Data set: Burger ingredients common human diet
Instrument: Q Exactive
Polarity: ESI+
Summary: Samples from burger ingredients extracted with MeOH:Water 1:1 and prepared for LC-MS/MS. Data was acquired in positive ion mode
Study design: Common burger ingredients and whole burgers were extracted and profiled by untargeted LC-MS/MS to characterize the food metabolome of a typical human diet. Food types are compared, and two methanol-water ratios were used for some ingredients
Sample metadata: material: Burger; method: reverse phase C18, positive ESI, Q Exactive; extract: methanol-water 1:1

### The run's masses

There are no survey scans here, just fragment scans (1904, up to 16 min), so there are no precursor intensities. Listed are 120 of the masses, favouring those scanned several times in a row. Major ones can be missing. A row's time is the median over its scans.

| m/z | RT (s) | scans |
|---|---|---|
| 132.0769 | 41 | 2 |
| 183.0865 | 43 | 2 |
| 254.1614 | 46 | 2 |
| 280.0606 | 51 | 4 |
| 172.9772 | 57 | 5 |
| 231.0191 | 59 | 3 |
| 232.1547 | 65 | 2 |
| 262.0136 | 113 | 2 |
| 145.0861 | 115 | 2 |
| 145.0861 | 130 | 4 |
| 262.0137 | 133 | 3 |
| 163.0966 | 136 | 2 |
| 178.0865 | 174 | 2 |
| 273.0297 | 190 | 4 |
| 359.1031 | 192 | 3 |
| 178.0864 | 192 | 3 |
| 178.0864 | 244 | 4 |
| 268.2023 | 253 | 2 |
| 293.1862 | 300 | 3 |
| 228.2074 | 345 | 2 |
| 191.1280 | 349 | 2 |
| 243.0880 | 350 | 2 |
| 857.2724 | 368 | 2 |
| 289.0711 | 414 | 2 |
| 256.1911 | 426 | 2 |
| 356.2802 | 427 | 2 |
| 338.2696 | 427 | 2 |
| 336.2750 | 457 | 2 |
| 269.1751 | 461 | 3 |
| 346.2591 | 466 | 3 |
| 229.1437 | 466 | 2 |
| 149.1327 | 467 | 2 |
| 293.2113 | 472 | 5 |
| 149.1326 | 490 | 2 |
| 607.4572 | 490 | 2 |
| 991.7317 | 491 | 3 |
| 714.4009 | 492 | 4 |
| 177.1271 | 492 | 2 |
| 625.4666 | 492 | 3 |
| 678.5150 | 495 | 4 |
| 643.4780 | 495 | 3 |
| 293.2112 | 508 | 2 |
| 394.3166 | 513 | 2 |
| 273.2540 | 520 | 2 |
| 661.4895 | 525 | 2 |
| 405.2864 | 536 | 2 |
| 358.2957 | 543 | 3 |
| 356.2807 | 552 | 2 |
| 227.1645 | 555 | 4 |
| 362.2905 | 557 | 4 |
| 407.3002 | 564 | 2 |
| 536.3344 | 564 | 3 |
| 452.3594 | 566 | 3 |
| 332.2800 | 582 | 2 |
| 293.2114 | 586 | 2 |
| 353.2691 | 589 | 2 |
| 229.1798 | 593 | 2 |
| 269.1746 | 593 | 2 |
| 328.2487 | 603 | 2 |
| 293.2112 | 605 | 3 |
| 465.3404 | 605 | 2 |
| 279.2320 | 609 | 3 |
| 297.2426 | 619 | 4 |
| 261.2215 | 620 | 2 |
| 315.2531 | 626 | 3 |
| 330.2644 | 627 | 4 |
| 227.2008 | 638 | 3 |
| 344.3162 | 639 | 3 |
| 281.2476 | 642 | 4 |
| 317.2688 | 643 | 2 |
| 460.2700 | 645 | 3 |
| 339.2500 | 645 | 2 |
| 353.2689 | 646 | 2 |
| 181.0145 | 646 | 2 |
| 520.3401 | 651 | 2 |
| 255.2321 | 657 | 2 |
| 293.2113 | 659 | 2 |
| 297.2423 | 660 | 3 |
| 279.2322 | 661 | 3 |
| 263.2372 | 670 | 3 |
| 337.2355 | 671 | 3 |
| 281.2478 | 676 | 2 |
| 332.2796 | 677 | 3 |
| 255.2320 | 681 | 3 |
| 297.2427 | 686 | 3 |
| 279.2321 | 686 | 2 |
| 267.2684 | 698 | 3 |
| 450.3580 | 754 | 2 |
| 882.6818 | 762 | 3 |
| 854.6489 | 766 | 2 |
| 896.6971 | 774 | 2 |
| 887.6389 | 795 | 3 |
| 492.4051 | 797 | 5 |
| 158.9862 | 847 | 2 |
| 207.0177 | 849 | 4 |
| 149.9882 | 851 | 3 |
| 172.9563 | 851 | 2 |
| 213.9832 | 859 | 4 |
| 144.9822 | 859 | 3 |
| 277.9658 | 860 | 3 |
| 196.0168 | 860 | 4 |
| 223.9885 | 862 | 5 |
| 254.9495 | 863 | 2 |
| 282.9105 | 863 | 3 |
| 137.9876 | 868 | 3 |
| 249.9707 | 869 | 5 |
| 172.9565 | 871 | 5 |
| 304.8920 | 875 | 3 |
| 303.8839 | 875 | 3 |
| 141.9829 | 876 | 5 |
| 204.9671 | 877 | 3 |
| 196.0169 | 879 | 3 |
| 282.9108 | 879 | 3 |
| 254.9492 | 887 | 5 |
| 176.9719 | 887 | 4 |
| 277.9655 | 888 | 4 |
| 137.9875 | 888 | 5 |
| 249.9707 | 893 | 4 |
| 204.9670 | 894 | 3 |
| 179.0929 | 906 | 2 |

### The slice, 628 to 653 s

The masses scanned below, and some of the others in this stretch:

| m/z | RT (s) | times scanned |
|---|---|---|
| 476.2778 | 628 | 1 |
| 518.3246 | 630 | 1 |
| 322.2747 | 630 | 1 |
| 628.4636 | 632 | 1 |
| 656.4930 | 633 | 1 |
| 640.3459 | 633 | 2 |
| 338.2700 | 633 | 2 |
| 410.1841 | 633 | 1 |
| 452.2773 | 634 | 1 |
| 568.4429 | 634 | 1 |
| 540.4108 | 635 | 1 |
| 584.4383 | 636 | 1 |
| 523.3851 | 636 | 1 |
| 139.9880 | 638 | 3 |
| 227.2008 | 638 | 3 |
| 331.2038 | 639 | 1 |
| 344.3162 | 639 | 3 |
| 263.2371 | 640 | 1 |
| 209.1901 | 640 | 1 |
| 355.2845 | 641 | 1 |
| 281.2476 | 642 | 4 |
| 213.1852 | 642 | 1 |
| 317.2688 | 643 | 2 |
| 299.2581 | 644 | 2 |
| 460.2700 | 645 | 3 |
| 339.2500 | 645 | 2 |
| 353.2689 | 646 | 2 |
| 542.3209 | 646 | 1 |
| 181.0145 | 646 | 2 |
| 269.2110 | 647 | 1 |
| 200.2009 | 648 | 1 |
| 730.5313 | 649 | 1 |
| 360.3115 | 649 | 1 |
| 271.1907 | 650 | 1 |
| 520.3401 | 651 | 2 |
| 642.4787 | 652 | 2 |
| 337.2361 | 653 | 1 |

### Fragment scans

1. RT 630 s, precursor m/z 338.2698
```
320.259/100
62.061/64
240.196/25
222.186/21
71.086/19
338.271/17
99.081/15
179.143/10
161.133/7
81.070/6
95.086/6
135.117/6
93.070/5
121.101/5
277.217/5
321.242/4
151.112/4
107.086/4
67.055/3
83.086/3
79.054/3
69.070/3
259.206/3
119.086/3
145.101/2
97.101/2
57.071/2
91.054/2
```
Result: Probably NAE 18:3;O, C20H35NO3, as [M+H]+.
Peaks: 338.271: C20H36NO3+ (precursor); 320.259: C20H34NO2+; 277.217: C18H29O2+; 240.196: C14H26NO2+; 222.186: C14H24NO+; 179.143: C12H19O+; 161.133: C12H17+; 135.117: C10H15+; 121.101: C9H13+; 99.081: C6H11O+; 95.086: C7H11+; 93.070: C7H9+; 81.070: C6H9+; 71.086: C5H11+; 62.061: C2H8NO+

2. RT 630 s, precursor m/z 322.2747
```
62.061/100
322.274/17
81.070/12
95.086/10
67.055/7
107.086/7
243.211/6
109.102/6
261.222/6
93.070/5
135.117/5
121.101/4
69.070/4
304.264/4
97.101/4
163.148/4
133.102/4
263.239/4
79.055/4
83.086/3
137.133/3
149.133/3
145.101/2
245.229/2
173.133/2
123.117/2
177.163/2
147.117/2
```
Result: Tentatively the lipid NAE 18:3 (C20H35NO2, [M+H]+).
Peaks: 322.274: C20H36NO2+ (precursor); 304.264: C20H34NO+; 261.222: C18H29O+; 243.211: C18H27+; 135.117: C10H15+; 121.101: C9H13+; 109.102: C8H13+; 107.086: C8H11+; 95.086: C7H11+; 93.070: C7H9+; 81.070: C6H9+; 69.070: C5H9+; 67.055: C5H7+; 62.061: C2H8NO+

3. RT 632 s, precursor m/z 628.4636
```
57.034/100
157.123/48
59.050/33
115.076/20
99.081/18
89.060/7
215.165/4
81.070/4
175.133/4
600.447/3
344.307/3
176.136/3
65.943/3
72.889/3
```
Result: Likely formula C31H62O11 ([M+NH4]+, ion C31H66NO11+).
Peaks: 215.165: C12H23O3+; 157.123: C9H17O2+; 115.076: C6H11O2+; 99.081: C6H11O+; 89.060: C4H9O2+; 81.070: C6H9+; 59.050: C3H7O+; 57.034: C3H5O+

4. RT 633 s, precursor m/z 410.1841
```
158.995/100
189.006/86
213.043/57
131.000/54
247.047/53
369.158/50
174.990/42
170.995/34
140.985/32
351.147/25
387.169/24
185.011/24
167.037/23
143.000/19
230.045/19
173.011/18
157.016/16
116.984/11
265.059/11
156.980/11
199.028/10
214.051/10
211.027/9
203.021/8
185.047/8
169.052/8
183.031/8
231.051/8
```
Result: Reads as metal adduct ion.

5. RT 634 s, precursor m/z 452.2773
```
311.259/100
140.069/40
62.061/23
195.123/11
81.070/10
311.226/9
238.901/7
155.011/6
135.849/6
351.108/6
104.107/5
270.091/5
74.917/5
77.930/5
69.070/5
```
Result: lysophosphatidylethanolamine; LPE 16:1; C21H42NO7P; [M+H]+. Double-bond position and branching are not determined.
Peaks: 311.259: C19H35O3+; 155.011: C3H8O5P+; 81.070: C6H9+; 69.070: C5H9+; 62.061: C2H8NO+

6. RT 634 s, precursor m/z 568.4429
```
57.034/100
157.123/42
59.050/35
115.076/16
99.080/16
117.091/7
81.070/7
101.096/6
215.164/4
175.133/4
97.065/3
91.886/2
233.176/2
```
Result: Likely formula C29H58O9 ([M+NH4]+, ion C29H62NO9+). Class: Organooxygen compounds.
Peaks: 215.164: C12H23O3+; 175.133: C9H19O3+; 157.123: C9H17O2+; 117.091: C6H13O2+; 115.076: C6H11O2+; 101.096: C6H13O+; 99.080: C6H11O+; 81.070: C6H9+; 59.050: C3H7O+; 57.034: C3H5O+

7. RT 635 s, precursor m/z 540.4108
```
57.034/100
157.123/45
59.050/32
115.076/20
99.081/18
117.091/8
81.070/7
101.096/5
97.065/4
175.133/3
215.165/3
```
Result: Likely formula C27H54O9 ([M+NH4]+, ion C27H58NO9+). Class: Organooxygen compounds.
Peaks: 157.123: C9H17O2+; 117.091: C6H13O2+; 115.076: C6H11O2+; 101.096: C6H13O+; 99.081: C6H11O+; 81.070: C6H9+; 59.050: C3H7O+; 57.034: C3H5O+
Chance of each structure for C27H54O9 [M+NH4]+: C=CCOCC(C)OCC(C)OCC(C)OCC(C)OCC(C)OCC(C)OCC(C)OCC(C)O (in silico): 0.19; C=CCOC(C)COC(C)COC(C)COC(C)COC(C)COC(C)COC(C)COC(C)CO (in silico): 0.03; something else: 0.78

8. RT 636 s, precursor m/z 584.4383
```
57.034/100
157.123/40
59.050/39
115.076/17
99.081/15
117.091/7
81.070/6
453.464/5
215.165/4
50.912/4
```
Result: Likely formula C29H58O10 ([M+NH4]+, ion C29H62NO10+). Class: Organooxygen compounds.
Peaks: 215.165: C12H23O3+; 157.123: C9H17O2+; 117.091: C6H13O2+; 115.076: C6H11O2+; 99.081: C6H11O+; 81.070: C6H9+; 59.050: C3H7O+; 57.034: C3H5O+
Chance of each structure for C29H58O10 [M+NH4]+: C=COC(C)COC(C)COC(C)COC(C)COC(C)COC(C)COC(C)COC(C)COC(C)CO: 0.14; C=COCC(C)OCC(C)OCC(C)OCC(C)OCC(C)OCC(C)OCC(C)OCC(C)OCC(C)O (in silico): 0.03; something else: 0.83

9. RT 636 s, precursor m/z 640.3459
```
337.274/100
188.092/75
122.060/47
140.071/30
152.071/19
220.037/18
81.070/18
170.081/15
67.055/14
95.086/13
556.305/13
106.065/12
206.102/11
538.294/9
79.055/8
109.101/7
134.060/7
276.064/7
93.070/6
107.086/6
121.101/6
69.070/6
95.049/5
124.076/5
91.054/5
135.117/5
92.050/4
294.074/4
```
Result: Likely formula C29H54NO12P ([M+H]+, ion C29H55NO12P+).
Peaks: 556.305: C28H47NO8P+; 538.294: C28H45NO7P+; 337.274: C21H37O3+; 294.074: C10H17NO7P+; 276.064: C10H15NO6P+; 220.037: C7H11NO5P+; 206.102: C8H16NO5+; 188.092: C8H14NO4+; 170.081: C8H12NO3+; 152.071: C8H10NO2+; 140.071: C7H10NO2+; 135.117: C10H15+; 134.060: C8H8NO+; 124.076: C7H10NO+; 122.060: C7H8NO+; 121.101: C9H13+; 109.101: C8H13+; 107.086: C8H11+; 106.065: C7H8N+; 95.086: C7H11+; 95.049: C6H7O+; 93.070: C7H9+; 92.050: C6H6N+; 91.054: C7H7+; 81.070: C6H9+; 79.055: C6H7+; 69.070: C5H9+; 67.055: C5H7+
Chance of each structure for C29H54NO12P [M+H]+: CCCCCC=CCC=CCCCCCCCC(=O)OCC(O)COP(=O)(O)OCCNCC1(O)OCC(O)C(O)C1O: 0.39; CCCCCC=CCC=CCCCCCCCC(=O)OC(CO)COP(=O)(O)OCCNCC1(O)OCC(O)C(O)C1O: 0.27; Hexosyl LPE 18:2, CCCCCC=CCC=CCCCCCCCC(=O)OC(CO)COP(=O)(O)OCCNC1OC(CO)C(O)C(O)C1O: 0.06; something else: 0.28

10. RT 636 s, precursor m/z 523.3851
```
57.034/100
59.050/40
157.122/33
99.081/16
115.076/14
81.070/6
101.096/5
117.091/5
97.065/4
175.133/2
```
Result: Comes out with scan 7, and the two masses fit one molecule, C27H54O9, as [M+NH4]+ there and [M+H]+ here. So this ion is probably C27H55O9+.
Peaks: 157.122: C9H17O2+; 117.091: C6H13O2+; 115.076: C6H11O2+; 101.096: C6H13O+; 99.081: C6H11O+; 81.070: C6H9+; 59.050: C3H7O+; 57.034: C3H5O+

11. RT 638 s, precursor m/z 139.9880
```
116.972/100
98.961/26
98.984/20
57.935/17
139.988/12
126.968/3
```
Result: Reads as inorganic or metal-containing ion.

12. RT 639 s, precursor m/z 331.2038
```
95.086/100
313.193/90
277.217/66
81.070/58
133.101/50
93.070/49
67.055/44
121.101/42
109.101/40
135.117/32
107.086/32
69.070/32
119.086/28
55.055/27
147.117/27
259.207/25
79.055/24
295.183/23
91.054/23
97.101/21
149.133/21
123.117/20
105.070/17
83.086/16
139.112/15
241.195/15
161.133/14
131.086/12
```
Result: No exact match. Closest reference: FA 18:2;O ([M+H]+ 297.2424), shifted by +33.9610 (+Cl -H). That gives C18H31ClO3 ([M+H]+). Treat the relationship as a lead only.
Peaks: 313.193: C18H30ClO2+; 295.183: C18H28ClO+; 161.133: C12H17+; 149.133: C11H17+; 147.117: C11H15+; 139.112: C9H15O+; 135.117: C10H15+; 133.101: C10H13+; 131.086: C10H11+; 123.117: C9H15+; 121.101: C9H13+; 119.086: C9H11+; 109.101: C8H13+; 107.086: C8H11+; 105.070: C8H9+; 97.101: C7H13+; 95.086: C7H11+; 93.070: C7H9+; 91.054: C7H7+; 83.086: C6H11+; 81.070: C6H9+; 79.055: C6H7+; 69.070: C5H9+; 67.055: C5H7+; 55.055: C4H7+

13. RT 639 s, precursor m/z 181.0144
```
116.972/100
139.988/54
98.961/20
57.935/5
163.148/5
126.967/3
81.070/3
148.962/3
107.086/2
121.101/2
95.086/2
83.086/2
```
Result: Reads as inorganic or metal-containing ion.

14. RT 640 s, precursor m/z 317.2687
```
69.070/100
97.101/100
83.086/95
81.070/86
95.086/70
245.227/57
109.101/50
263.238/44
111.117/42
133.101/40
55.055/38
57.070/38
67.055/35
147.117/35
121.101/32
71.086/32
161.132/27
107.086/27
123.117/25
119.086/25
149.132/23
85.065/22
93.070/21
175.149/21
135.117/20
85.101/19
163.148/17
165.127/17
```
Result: Likely 9,10-Dihydroxystearic acid, CCCCCCCCC(O)C(O)CCCCCCCC(=O)O or a close isomer (C18H36O4, [M+H]+).
Peaks: 263.238: C18H31O+; 245.227: C18H29+; 165.127: C11H17O+; 163.148: C12H19+; 161.132: C12H17+; 149.132: C11H17+; 147.117: C11H15+; 135.117: C10H15+; 133.101: C10H13+; 123.117: C9H15+; 121.101: C9H13+; 119.086: C9H11+; 111.117: C8H15+; 109.101: C8H13+; 107.086: C8H11+; 97.101: C7H13+; 95.086: C7H11+; 93.070: C7H9+; 85.101: C6H13+; 85.065: C5H9O+; 83.086: C6H11+; 81.070: C6H9+; 71.086: C5H11+; 69.070: C5H9+; 67.055: C5H7+; 57.070: C4H9+; 55.055: C4H7+

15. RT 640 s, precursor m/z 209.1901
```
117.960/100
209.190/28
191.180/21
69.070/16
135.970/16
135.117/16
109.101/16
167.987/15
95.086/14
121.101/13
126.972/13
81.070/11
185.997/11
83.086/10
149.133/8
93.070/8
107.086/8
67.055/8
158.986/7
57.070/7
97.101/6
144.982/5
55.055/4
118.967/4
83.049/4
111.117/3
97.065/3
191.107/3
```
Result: Composition C14H25O+; not identified further. Some main peaks are unassigned, so the spectrum may be mixed.

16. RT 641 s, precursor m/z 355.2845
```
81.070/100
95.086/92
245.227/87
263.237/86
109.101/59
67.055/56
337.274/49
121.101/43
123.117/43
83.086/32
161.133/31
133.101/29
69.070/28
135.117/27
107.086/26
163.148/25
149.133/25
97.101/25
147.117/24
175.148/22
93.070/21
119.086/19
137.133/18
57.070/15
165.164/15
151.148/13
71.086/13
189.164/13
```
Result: Likely formula C21H38O4 ([M+H]+, ion C21H39O4+).
Peaks: 337.274: C21H37O3+; 263.237: C18H31O+; 245.227: C18H29+; 189.164: C14H21+; 175.148: C13H19+; 165.164: C12H21+; 163.148: C12H19+; 161.133: C12H17+; 151.148: C11H19+; 149.133: C11H17+; 147.117: C11H15+; 137.133: C10H17+; 135.117: C10H15+; 133.101: C10H13+; 123.117: C9H15+; 121.101: C9H13+; 119.086: C9H11+; 109.101: C8H13+; 107.086: C8H11+; 97.101: C7H13+; 95.086: C7H11+; 93.070: C7H9+; 83.086: C6H11+; 81.070: C6H9+; 71.086: C5H11+; 69.070: C5H9+; 67.055: C5H7+; 57.070: C4H9+

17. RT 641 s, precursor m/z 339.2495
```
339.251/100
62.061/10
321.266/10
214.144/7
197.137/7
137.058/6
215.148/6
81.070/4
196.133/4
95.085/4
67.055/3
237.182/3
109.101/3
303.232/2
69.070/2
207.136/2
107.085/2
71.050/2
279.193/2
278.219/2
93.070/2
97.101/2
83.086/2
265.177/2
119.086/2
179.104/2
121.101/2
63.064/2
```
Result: Comes out with scan 14, and together they fit one molecule, C18H36O4, as [M+H]+ there and [M+Na]+ here. So this ion is probably C18H36NaO4+.
Peaks: 339.251: C18H36NaO4+ (precursor); 279.193: C15H28NaO3+; 237.182: C13H26NaO2+; 207.136: C11H20NaO2+; 179.104: C9H16NaO2+; 137.058: C6H10NaO2+; 121.101: C9H13+; 119.086: C9H11+; 109.101: C8H13+; 107.085: C8H11+; 97.101: C7H13+; 95.085: C7H11+; 93.070: C7H9+; 83.086: C6H11+; 81.070: C6H9+; 71.050: C4H7O+; 69.070: C5H9+; 67.055: C5H7+
Chance of each structure for C18H36O4 [M+Na]+: 9,10-Dihydroxystearic acid, CCCCCCCCC(O)C(O)CCCCCCCC(=O)O: 0.10; something else: 0.90

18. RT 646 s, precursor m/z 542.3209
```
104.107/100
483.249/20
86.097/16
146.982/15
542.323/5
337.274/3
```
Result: Likely formula C26H50NO7P ([M+Na]+, ion C26H50NNaO7P+).
Peaks: 542.323: C26H50NNaO7P+ (precursor); 483.249: C23H41NaO7P+; 146.982: C2H5NaO4P+; 104.107: C5H14NO+; 86.097: C5H12N+

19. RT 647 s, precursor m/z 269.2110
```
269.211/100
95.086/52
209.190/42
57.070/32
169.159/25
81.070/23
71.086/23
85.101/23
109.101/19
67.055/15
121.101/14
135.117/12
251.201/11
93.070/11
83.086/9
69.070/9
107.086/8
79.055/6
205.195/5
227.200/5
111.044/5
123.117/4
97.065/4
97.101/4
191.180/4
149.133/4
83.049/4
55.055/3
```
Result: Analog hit: 8-hydroxy-8-(3-octyloxiran-2-yl)octanoic acid | CCCCCCCCC1OC1C(O)CCCCCCC(=O)O | [M+H-H2O]+ | delta -28.0313 | -C2H4. Ion formula C16H29O3+. The scaffold is a hypothesis.
Peaks: 269.211: C16H29O3+ (precursor); 251.201: C16H27O2+; 205.195: C15H25+; 149.133: C11H17+; 135.117: C10H15+; 123.117: C9H15+; 121.101: C9H13+; 109.101: C8H13+; 107.086: C8H11+; 97.101: C7H13+; 97.065: C6H9O+; 95.086: C7H11+; 93.070: C7H9+; 85.101: C6H13+; 83.086: C6H11+; 83.049: C5H7O+; 81.070: C6H9+; 79.055: C6H7+; 71.086: C5H11+; 69.070: C5H9+; 67.055: C5H7+; 57.070: C4H9+; 55.055: C4H7+

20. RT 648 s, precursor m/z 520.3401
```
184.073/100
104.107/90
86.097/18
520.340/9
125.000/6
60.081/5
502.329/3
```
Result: Elutes with scan 18, and the two masses fit one molecule, C26H50NO7P, as [M+Na]+ there and [M+H]+ here. Lipid: LPC 18:2 (C26H50NO7P, [M+H]+).
Peaks: 520.340: C26H51NO7P+ (precursor); 184.073: C5H15NO4P+; 125.000: C2H6O4P+; 104.107: C5H14NO+; 86.097: C5H12N+; 60.081: C3H10N+

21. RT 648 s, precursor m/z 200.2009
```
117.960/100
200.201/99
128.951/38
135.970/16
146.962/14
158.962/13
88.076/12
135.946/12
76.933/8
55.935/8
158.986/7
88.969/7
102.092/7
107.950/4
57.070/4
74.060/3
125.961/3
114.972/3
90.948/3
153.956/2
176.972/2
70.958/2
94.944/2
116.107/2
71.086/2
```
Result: Composition C12H26NO+; not identified further. Some main peaks are unassigned, so the spectrum may be mixed.

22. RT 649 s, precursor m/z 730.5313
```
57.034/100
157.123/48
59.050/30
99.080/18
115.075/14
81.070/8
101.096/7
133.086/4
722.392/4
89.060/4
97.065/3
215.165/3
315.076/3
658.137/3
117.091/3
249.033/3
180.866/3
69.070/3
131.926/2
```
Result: Likely formula C36H72O13 ([M+NH4]+, ion C36H76NO13+).
Peaks: 157.123: C9H17O2+; 115.075: C6H11O2+; 101.096: C6H13O+; 99.080: C6H11O+; 81.070: C6H9+; 59.050: C3H7O+; 57.034: C3H5O+
Chance of each structure for C36H72O13 [M+NH4]+: CC(O)COC(C)COC(C)COC(C)COC(C)COC(C)COC(C)COC(C)COC(C)COC(C)COC(C)COCC1CO1 (in silico): 0.05; CC(CO)OCC(C)OCC(C)OCC(C)OCC(C)OCC(C)OCC(C)OCC(C)OCC(C)OCC(C)OCC(C)OCC1CO1 (in silico): 0.04; C=CCOCC(C)OCC(C)OCC(C)OCC(C)OCC(C)OCC(C)OCC(C)OCC(C)OCC(C)OCCOCCOCCO (in silico): 0.03; something else: 0.88

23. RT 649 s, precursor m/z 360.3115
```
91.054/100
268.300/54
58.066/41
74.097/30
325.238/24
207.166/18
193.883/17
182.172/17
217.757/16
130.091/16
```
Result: Ranked ion formulas (unconfirmed): C20H42NO4+, score 0.67. Assuming C20H42NO4+: assigned product ions: 268.300 C18H38N+, 91.054 C7H7+.

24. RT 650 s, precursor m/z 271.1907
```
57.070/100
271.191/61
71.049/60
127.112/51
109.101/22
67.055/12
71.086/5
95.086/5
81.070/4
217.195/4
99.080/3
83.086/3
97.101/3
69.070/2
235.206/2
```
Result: Best ion formula, uncertain: C15H27O4+.
Peaks: 271.191: C15H27O4+ (precursor); 127.112: C8H15O+; 109.101: C8H13+; 95.086: C7H11+; 81.070: C6H9+; 71.086: C5H11+; 71.049: C4H7O+; 67.055: C5H7+; 57.070: C4H9+

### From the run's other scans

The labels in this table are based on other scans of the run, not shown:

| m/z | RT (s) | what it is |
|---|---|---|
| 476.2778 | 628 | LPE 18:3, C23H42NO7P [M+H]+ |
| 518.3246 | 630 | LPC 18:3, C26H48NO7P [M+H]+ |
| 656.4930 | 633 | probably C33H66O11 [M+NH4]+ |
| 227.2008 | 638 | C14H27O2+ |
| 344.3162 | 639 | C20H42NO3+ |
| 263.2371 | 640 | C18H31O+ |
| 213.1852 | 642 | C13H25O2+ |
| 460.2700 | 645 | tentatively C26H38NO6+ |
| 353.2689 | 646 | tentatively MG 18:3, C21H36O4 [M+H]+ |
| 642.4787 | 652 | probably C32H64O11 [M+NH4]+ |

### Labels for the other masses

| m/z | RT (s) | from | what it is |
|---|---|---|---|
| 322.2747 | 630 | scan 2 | tentatively NAE 18:3, C20H35NO2 [M+H]+ |
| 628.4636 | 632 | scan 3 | probably C31H62O11 [M+NH4]+ |
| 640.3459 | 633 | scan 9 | probably C29H54NO12P [M+H]+ |
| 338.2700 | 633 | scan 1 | likely NAE 18:3;O, C20H35NO3 [M+H]+ |
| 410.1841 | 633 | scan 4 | probably a metal adduct ion |
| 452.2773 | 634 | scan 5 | LPE 16:1, C21H42NO7P [M+H]+ |
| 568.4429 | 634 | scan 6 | probably C29H58O9 [M+NH4]+ |
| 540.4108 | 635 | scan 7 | probably C27H54O9 [M+NH4]+ |
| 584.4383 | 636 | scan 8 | probably C29H58O10 [M+NH4]+ |
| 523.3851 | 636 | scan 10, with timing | probably [M+H]+ of the molecule that gives 540.4108 (C27H54O9) |
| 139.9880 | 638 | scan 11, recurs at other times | probably an inorganic or metal-containing ion (perhaps background, or a peak's tail) |
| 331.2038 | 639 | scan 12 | probably C18H31ClO3 [M+H]+ |
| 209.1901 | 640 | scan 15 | probably C14H25O+ (the spectrum may be mixed) |
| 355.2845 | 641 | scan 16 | probably C21H38O4 [M+H]+ |
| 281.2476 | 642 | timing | probably [M+H-2H2O]+ of the molecule that gives 317.2688 (likely 9,10-Dihydroxystearic acid or an isomer) |
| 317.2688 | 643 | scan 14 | likely 9,10-Dihydroxystearic acid or an isomer, C18H36O4 [M+H]+ |
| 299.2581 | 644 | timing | probably [M+H-H2O]+ of the molecule that gives 317.2688 (likely 9,10-Dihydroxystearic acid or an isomer) |
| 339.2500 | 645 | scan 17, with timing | probably [M+Na]+ of the molecule that gives 317.2688 (likely 9,10-Dihydroxystearic acid or an isomer) |
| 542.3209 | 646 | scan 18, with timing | probably [M+Na]+ of the molecule that gives 520.3401 (LPC 18:2) |
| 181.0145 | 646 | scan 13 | probably an inorganic or metal-containing ion |
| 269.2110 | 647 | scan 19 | C16H29O3+ |
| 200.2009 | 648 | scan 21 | probably C12H26NO+ (the spectrum may be mixed) |
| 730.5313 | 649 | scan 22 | probably C36H72O13 [M+NH4]+ |
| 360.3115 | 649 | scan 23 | unknown |
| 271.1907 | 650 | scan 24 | tentatively C15H27O4+ |
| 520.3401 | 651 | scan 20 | LPC 18:2, C26H50NO7P [M+H]+ |
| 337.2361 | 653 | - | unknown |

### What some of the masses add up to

- At 635 s, 2 masses probably come from one molecule, C27H54O9: 540.4108 [M+NH4]+ and 523.3851 [M+H]+.
- At 643 s, 4 masses probably come from one molecule, likely 9,10-Dihydroxystearic acid or an isomer (C18H36O4): 317.2688 [M+H]+, 339.2500 [M+Na]+, 299.2581 [M+H-H2O]+ and 281.2476 [M+H-2H2O]+.
- At 651 s, 2 masses probably come from one molecule, LPC 18:2 (C26H50NO7P): 520.3401 [M+H]+ and 542.3209 [M+Na]+.